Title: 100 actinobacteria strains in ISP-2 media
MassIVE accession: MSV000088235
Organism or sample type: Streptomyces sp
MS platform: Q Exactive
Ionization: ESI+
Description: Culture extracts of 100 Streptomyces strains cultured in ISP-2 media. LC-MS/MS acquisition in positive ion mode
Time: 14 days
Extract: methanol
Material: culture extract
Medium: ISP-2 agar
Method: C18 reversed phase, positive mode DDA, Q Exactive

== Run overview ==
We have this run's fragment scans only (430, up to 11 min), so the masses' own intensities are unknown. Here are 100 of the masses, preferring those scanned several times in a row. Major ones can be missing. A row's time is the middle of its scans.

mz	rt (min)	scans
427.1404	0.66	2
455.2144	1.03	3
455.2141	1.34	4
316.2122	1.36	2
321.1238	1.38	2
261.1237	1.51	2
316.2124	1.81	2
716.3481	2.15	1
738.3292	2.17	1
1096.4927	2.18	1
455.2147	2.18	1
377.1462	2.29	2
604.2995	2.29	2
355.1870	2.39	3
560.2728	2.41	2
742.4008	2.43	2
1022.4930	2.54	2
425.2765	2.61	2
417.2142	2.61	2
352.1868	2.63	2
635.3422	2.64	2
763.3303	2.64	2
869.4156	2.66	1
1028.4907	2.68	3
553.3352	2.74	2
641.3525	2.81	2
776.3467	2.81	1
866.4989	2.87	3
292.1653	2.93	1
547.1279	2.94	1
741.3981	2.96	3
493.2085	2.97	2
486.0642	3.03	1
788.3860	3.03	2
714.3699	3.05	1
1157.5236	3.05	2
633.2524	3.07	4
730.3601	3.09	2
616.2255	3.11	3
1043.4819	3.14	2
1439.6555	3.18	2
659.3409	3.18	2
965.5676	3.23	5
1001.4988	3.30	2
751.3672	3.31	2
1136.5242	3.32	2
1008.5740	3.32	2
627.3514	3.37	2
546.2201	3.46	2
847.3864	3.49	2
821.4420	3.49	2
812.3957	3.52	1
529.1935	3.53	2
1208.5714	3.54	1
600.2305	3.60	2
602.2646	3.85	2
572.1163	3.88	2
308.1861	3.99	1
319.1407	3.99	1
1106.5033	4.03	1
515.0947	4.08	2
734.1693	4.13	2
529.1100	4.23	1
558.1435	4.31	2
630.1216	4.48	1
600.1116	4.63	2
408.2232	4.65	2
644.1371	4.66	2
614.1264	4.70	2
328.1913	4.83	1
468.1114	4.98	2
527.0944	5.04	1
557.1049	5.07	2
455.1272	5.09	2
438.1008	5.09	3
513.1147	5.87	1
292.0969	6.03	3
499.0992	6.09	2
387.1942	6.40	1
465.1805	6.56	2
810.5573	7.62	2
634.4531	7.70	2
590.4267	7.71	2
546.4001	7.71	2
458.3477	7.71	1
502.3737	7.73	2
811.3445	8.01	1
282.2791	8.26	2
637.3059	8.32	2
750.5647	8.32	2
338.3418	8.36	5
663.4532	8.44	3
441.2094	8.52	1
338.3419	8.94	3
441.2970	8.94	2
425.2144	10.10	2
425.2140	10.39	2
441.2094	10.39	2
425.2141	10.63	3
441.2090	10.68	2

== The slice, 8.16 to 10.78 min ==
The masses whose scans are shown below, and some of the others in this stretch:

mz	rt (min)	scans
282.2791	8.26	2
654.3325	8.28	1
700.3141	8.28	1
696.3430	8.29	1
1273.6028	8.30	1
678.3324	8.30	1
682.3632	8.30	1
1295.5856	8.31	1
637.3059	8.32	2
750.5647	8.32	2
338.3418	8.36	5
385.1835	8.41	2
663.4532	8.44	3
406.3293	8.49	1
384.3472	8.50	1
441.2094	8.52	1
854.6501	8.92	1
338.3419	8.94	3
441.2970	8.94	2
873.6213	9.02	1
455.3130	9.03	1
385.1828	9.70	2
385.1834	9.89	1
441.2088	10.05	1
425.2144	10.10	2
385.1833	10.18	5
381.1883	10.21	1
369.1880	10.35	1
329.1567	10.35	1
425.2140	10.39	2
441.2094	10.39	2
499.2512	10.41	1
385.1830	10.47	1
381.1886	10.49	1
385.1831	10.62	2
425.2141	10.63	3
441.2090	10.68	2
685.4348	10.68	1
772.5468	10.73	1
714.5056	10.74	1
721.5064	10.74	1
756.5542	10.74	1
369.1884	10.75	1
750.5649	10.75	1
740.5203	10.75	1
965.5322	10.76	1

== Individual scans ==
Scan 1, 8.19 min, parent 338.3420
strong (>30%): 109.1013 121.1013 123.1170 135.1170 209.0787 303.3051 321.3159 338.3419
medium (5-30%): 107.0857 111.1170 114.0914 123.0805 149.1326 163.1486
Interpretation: A weak lead: FA 22:1 amide, C22H43NO, [M+H]+.
Peak assignments:
- 107.0857: C8H11+
- 109.1013: C8H13+
- 111.1170: C8H15+
- 114.0914: C6H12NO+
- 121.1013: C9H13+
- 123.0805: C8H11O+
- 123.1170: C9H15+
- 135.1170: C10H15+
- 149.1326: C11H17+
- 163.1486: C12H19+
- 303.3051: C22H39+ (loss of H2O + NH3)
- 321.3159: C22H41O+ (loss of NH3)
- 338.3419: precursor

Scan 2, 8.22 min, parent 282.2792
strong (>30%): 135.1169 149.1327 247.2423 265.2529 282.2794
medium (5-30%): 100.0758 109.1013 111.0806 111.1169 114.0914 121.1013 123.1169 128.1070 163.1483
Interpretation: A weak lead: FA 18:1 amide, C18H35NO, [M+H]+.
Peak assignments:
- 100.0758: C5H10NO+
- 109.1013: C8H13+
- 111.0806: C7H11O+
- 111.1169: C8H15+
- 114.0914: C6H12NO+
- 121.1013: C9H13+
- 123.1169: C9H15+
- 128.1070: C7H14NO+
- 135.1169: C10H15+
- 149.1327: C11H17+
- 247.2423: C18H31+ (loss of H2O + NH3)
- 265.2529: C18H33O+ (loss of NH3)
- 282.2794: precursor

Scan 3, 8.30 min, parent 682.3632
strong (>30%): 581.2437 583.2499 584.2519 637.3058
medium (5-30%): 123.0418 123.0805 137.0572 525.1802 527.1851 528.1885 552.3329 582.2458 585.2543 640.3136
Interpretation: Ion C37H45FN9O3+; neutral C37H44FN9O3, RDBE 20; structure open.
Peak assignments:
- 123.0805: C8H11O+
- 525.1802: C27H22FN8O3+
- 527.1851: C26H22FN9O3+•
- 528.1885: C26H23FN9O3+
- 581.2437: C31H30FN8O3+
- 584.2519: C30H31FN9O3+ (loss of C7H14)
- 637.3058: C35H38FN8O3+ (loss of C2H7N)
- 640.3136: C34H39FN9O3+ (loss of C3H6)

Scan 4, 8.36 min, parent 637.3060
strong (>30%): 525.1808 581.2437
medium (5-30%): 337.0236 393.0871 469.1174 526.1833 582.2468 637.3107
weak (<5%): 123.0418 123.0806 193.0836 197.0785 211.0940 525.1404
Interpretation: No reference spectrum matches. Tentative formulas, best first: C27H50NaO15+ 0.18. Neutral losses: C4H8 to 581.2437.

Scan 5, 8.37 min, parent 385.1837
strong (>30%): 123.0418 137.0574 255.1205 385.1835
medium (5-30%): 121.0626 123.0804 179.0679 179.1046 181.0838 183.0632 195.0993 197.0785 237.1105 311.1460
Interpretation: Best ion formula, uncertain: C17H30NaO8+.
Peak assignments:
- 121.0626: C6H10NaO+
- 123.0418: C5H8NaO2+
- 123.0804: C8H11O+
- 137.0574: C6H10NaO2+
- 179.0679: C8H12NaO3+
- 179.1046: C9H16NaO2+
- 181.0838: C8H14NaO3+
- 183.0632: C7H12NaO4+
- 195.0993: C9H16NaO3+
- 197.0785: C8H14NaO4+
- 237.1105: C11H18NaO4+
- 255.1205: C11H20NaO5+
- 311.1460: C14H24NaO6+ (loss of C3H6O2)
- 385.1835: precursor

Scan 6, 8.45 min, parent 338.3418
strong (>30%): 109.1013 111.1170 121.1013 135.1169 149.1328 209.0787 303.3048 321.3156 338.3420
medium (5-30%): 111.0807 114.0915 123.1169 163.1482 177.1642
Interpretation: A weak lead: FA 22:1 amide, C22H43NO, [M+H]+.
Peak assignments:
- 109.1013: C8H13+
- 111.0807: C7H11O+
- 111.1170: C8H15+
- 114.0915: C6H12NO+
- 121.1013: C9H13+
- 123.1169: C9H15+
- 135.1169: C10H15+
- 149.1328: C11H17+
- 163.1482: C12H19+
- 177.1642: C13H21+
- 303.3048: C22H39+ (loss of H2O + NH3)
- 321.3156: C22H41O+ (loss of NH3)
- 338.3420: precursor

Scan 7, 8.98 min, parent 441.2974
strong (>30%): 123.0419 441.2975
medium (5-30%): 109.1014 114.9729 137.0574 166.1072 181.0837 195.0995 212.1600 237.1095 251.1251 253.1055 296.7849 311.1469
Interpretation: Best ion formula, uncertain: C26H42NaO4+. A better scan would help confirm this.
Peak assignments:
- 109.1014: C8H13+
- 123.0419: C5H8NaO2+
- 137.0574: C6H10NaO2+
- 181.0837: C8H14NaO3+
- 195.0995: C9H16NaO3+
- 237.1095: C11H18NaO4+
- 251.1251: C12H20NaO4+
- 441.2975: precursor
Ranked candidates for C26H42O4 [M+Na]+:
- Diisononyl phthalate, CC(C)CCCCCCOC(=O)c1ccccc1C(=O)OCCCCCCC(C)C (0.24)
- none of these (0.76)

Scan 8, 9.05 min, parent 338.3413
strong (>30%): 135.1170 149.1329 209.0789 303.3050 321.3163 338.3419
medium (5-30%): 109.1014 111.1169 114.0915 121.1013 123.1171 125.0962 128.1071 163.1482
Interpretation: A weak lead: FA 22:1 amide, C22H43NO, [M+H]+.
Peak assignments:
- 109.1014: C8H13+
- 111.1169: C8H15+
- 114.0915: C6H12NO+
- 121.1013: C9H13+
- 123.1171: C9H15+
- 125.0962: C8H13O+
- 128.1071: C7H14NO+
- 135.1170: C10H15+
- 149.1329: C11H17+
- 163.1482: C12H19+
- 303.3050: C22H39+ (loss of H2O + NH3)
- 321.3163: C22H41O+ (loss of NH3)
- 338.3419: precursor

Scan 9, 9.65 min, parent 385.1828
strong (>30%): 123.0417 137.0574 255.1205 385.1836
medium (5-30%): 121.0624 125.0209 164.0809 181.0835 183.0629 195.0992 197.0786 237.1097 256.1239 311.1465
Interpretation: Best ion formula, uncertain: C17H30NaO8+.
Peak assignments:
- 121.0624: C6H10NaO+
- 123.0417: C5H8NaO2+
- 125.0209: C4H6NaO3+
- 137.0574: C6H10NaO2+
- 181.0835: C8H14NaO3+
- 183.0629: C7H12NaO4+
- 195.0992: C9H16NaO3+
- 197.0786: C8H14NaO4+
- 237.1097: C11H18NaO4+
- 255.1205: C11H20NaO5+
- 311.1465: C14H24NaO6+ (loss of C3H6O2)
- 385.1836: precursor

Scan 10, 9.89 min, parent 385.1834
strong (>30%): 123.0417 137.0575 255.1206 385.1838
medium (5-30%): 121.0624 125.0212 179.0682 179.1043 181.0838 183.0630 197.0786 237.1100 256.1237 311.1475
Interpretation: Best ion formula, uncertain: C17H30NaO8+.
Peak assignments:
- 121.0624: C6H10NaO+
- 123.0417: C5H8NaO2+
- 125.0212: C4H6NaO3+
- 137.0575: C6H10NaO2+
- 179.0682: C8H12NaO3+
- 179.1043: C9H16NaO2+
- 181.0838: C8H14NaO3+
- 183.0630: C7H12NaO4+
- 197.0786: C8H14NaO4+
- 237.1100: C11H18NaO4+
- 255.1206: C11H20NaO5+
- 385.1838: precursor

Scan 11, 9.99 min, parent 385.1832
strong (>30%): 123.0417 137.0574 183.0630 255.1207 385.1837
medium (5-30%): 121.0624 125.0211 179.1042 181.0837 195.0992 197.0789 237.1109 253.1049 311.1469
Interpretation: Best ion formula, uncertain: C17H30NaO8+.
Peak assignments:
- 121.0624: C6H10NaO+
- 123.0417: C5H8NaO2+
- 125.0211: C4H6NaO3+
- 137.0574: C6H10NaO2+
- 179.1042: C9H16NaO2+
- 181.0837: C8H14NaO3+
- 183.0630: C7H12NaO4+
- 195.0992: C9H16NaO3+
- 197.0789: C8H14NaO4+
- 237.1109: C11H18NaO4+
- 253.1049: C11H18NaO5+
- 255.1207: C11H20NaO5+
- 311.1469: C14H24NaO6+ (loss of C3H6O2)
- 385.1837: precursor

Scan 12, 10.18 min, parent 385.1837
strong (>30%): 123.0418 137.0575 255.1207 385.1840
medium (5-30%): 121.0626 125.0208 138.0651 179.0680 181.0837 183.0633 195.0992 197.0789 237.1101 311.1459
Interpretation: Best ion formula, uncertain: C17H30NaO8+.
Peak assignments:
- 121.0626: C6H10NaO+
- 123.0418: C5H8NaO2+
- 125.0208: C4H6NaO3+
- 137.0575: C6H10NaO2+
- 179.0680: C8H12NaO3+
- 181.0837: C8H14NaO3+
- 183.0633: C7H12NaO4+
- 195.0992: C9H16NaO3+
- 197.0789: C8H14NaO4+
- 237.1101: C11H18NaO4+
- 255.1207: C11H20NaO5+
- 311.1459: C14H24NaO6+ (loss of C3H6O2)
- 385.1840: precursor

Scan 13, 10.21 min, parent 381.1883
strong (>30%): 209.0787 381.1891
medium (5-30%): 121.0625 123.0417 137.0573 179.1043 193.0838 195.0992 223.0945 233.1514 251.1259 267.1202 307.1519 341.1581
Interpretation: Likely formula C18H30O7 ([M+Na]+, ion C18H30NaO7+).
Peak assignments:
- 121.0625: C6H10NaO+
- 123.0417: C5H8NaO2+
- 137.0573: C6H10NaO2+
- 179.1043: C9H16NaO2+
- 193.0838: C9H14NaO3+
- 195.0992: C9H16NaO3+
- 209.0787: C9H14NaO4+
- 223.0945: C10H16NaO4+
- 233.1514: C13H22NaO2+
- 251.1259: C12H20NaO4+
- 267.1202: C12H20NaO5+
- 307.1519: C15H24NaO5+ (loss of C3H6O2)
- 381.1891: precursor

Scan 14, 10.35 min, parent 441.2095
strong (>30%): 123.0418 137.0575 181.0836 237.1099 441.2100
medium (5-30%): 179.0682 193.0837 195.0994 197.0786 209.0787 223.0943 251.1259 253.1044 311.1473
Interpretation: Likely formula C20H34O9 ([M+Na]+, ion C20H34NaO9+).
Peak assignments:
- 123.0418: C5H8NaO2+
- 137.0575: C6H10NaO2+
- 179.0682: C8H12NaO3+
- 181.0836: C8H14NaO3+
- 193.0837: C9H14NaO3+
- 195.0994: C9H16NaO3+
- 197.0786: C8H14NaO4+
- 209.0787: C9H14NaO4+
- 223.0943: C10H16NaO4+
- 237.1099: C11H18NaO4+
- 251.1259: C12H20NaO4+
- 253.1044: C11H18NaO5+
- 441.2100: precursor

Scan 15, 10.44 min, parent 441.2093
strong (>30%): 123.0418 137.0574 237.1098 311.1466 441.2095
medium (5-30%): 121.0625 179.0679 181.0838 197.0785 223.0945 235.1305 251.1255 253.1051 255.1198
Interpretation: Likely formula C20H34O9 ([M+Na]+, ion C20H34NaO9+).
Peak assignments:
- 121.0625: C6H10NaO+
- 123.0418: C5H8NaO2+
- 137.0574: C6H10NaO2+
- 179.0679: C8H12NaO3+
- 181.0838: C8H14NaO3+
- 197.0785: C8H14NaO4+
- 223.0945: C10H16NaO4+
- 235.1305: C12H20NaO3+
- 237.1098: C11H18NaO4+
- 251.1255: C12H20NaO4+
- 253.1051: C11H18NaO5+
- 255.1198: C11H20NaO5+
- 311.1466: C14H24NaO6+
- 441.2095: precursor

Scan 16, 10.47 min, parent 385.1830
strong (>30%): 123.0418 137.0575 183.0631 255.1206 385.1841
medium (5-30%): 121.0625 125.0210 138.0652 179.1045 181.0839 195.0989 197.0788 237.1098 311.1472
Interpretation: Best ion formula, uncertain: C17H30NaO8+.
Peak assignments:
- 121.0625: C6H10NaO+
- 123.0418: C5H8NaO2+
- 125.0210: C4H6NaO3+
- 137.0575: C6H10NaO2+
- 179.1045: C9H16NaO2+
- 181.0839: C8H14NaO3+
- 183.0631: C7H12NaO4+
- 195.0989: C9H16NaO3+
- 197.0788: C8H14NaO4+
- 237.1098: C11H18NaO4+
- 255.1206: C11H20NaO5+
- 311.1472: C14H24NaO6+ (loss of C3H6O2)
- 385.1841: precursor

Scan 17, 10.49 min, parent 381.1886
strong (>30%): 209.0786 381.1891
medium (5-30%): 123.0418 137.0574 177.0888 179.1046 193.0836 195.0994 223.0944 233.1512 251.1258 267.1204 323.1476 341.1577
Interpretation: Likely formula C18H30O7 ([M+Na]+, ion C18H30NaO7+).
Peak assignments:
- 123.0418: C5H8NaO2+
- 137.0574: C6H10NaO2+
- 177.0888: C9H14NaO2+
- 179.1046: C9H16NaO2+
- 193.0836: C9H14NaO3+
- 195.0994: C9H16NaO3+
- 209.0786: C9H14NaO4+
- 223.0944: C10H16NaO4+
- 233.1512: C13H22NaO2+
- 251.1258: C12H20NaO4+
- 267.1204: C12H20NaO5+
- 381.1891: precursor

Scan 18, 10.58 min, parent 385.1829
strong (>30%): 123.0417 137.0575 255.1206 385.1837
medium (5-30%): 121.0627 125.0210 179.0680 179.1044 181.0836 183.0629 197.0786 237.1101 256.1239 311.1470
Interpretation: Best ion formula, uncertain: C17H30NaO8+.
Peak assignments:
- 121.0627: C6H10NaO+
- 123.0417: C5H8NaO2+
- 125.0210: C4H6NaO3+
- 137.0575: C6H10NaO2+
- 179.0680: C8H12NaO3+
- 179.1044: C9H16NaO2+
- 181.0836: C8H14NaO3+
- 183.0629: C7H12NaO4+
- 197.0786: C8H14NaO4+
- 237.1101: C11H18NaO4+
- 255.1206: C11H20NaO5+
- 311.1470: C14H24NaO6+ (loss of C3H6O2)
- 385.1837: precursor

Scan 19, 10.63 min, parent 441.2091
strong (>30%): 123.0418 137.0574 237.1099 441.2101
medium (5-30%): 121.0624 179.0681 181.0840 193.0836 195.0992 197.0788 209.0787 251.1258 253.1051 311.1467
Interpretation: Likely formula C20H34O9 ([M+Na]+, ion C20H34NaO9+).
Peak assignments:
- 121.0624: C6H10NaO+
- 123.0418: C5H8NaO2+
- 137.0574: C6H10NaO2+
- 179.0681: C8H12NaO3+
- 181.0840: C8H14NaO3+
- 193.0836: C9H14NaO3+
- 195.0992: C9H16NaO3+
- 197.0788: C8H14NaO4+
- 209.0787: C9H14NaO4+
- 237.1099: C11H18NaO4+
- 251.1258: C12H20NaO4+
- 253.1051: C11H18NaO5+
- 311.1467: C14H24NaO6+
- 441.2101: precursor

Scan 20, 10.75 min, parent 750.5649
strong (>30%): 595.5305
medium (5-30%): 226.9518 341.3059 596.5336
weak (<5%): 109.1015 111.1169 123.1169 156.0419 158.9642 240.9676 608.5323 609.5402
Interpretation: Best ion formula, uncertain: C40H81NO9P+.
Peak assignments:
- 109.1015: C8H13+
- 341.3059: C21H41O3+
- 595.5305: C37H71O5+

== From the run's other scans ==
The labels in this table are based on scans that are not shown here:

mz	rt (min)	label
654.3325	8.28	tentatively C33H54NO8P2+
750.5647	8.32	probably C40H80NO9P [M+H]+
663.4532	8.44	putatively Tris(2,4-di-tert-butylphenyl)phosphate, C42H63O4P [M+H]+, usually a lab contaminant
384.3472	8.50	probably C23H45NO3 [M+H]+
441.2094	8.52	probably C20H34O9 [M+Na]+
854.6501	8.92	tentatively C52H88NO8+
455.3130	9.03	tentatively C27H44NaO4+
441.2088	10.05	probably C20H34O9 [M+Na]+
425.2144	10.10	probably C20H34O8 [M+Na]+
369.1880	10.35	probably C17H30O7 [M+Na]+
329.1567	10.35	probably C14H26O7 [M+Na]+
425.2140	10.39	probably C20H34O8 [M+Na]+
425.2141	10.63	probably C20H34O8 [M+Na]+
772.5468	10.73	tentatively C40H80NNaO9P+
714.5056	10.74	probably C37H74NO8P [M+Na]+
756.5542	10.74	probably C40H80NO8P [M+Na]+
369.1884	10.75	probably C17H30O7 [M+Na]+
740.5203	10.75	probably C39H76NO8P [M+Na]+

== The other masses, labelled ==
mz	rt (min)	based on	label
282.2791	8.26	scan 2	tentatively FA 18:1 amide, C18H35NO [M+H]+, usually a lab contaminant
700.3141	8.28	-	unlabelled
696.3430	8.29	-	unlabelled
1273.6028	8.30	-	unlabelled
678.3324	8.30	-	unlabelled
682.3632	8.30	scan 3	C37H45FN9O3+
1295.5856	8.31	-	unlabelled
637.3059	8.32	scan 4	unlabelled
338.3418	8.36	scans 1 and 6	tentatively FA 22:1 amide, C22H43NO [M+H]+, usually a lab contaminant
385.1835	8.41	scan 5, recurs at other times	tentatively C17H30NaO8+ (perhaps background, or a peak's tail)
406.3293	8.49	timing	probably [M+Na]+ of the molecule that gives 384.3472 (C23H45NO3)
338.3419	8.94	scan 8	tentatively FA 22:1 amide, C22H43NO [M+H]+, usually a lab contaminant
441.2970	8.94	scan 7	tentatively C26H42NaO4+
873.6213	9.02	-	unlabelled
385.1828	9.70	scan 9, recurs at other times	tentatively C17H30NaO8+ (perhaps background, or a peak's tail)
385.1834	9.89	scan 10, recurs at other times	tentatively C17H30NaO8+ (perhaps background, or a peak's tail)
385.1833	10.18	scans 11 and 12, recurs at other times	tentatively C17H30NaO8+ (perhaps background, or a peak's tail)
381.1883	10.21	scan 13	probably C18H30O7 [M+Na]+
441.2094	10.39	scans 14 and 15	probably C20H34O9 [M+Na]+
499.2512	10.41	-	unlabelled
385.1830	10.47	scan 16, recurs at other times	tentatively C17H30NaO8+ (perhaps background, or a peak's tail)
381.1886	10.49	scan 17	probably C18H30O7 [M+Na]+
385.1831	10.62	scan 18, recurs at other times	tentatively C17H30NaO8+ (perhaps background, or a peak's tail)
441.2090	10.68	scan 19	probably C20H34O9 [M+Na]+
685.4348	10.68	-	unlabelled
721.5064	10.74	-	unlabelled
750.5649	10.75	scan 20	tentatively C40H81NO9P+
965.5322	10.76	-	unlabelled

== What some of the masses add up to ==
- At 8.50 min, 2 masses probably come from one molecule, C23H45NO3: 384.3472 [M+H]+ and 406.3293 [M+Na]+.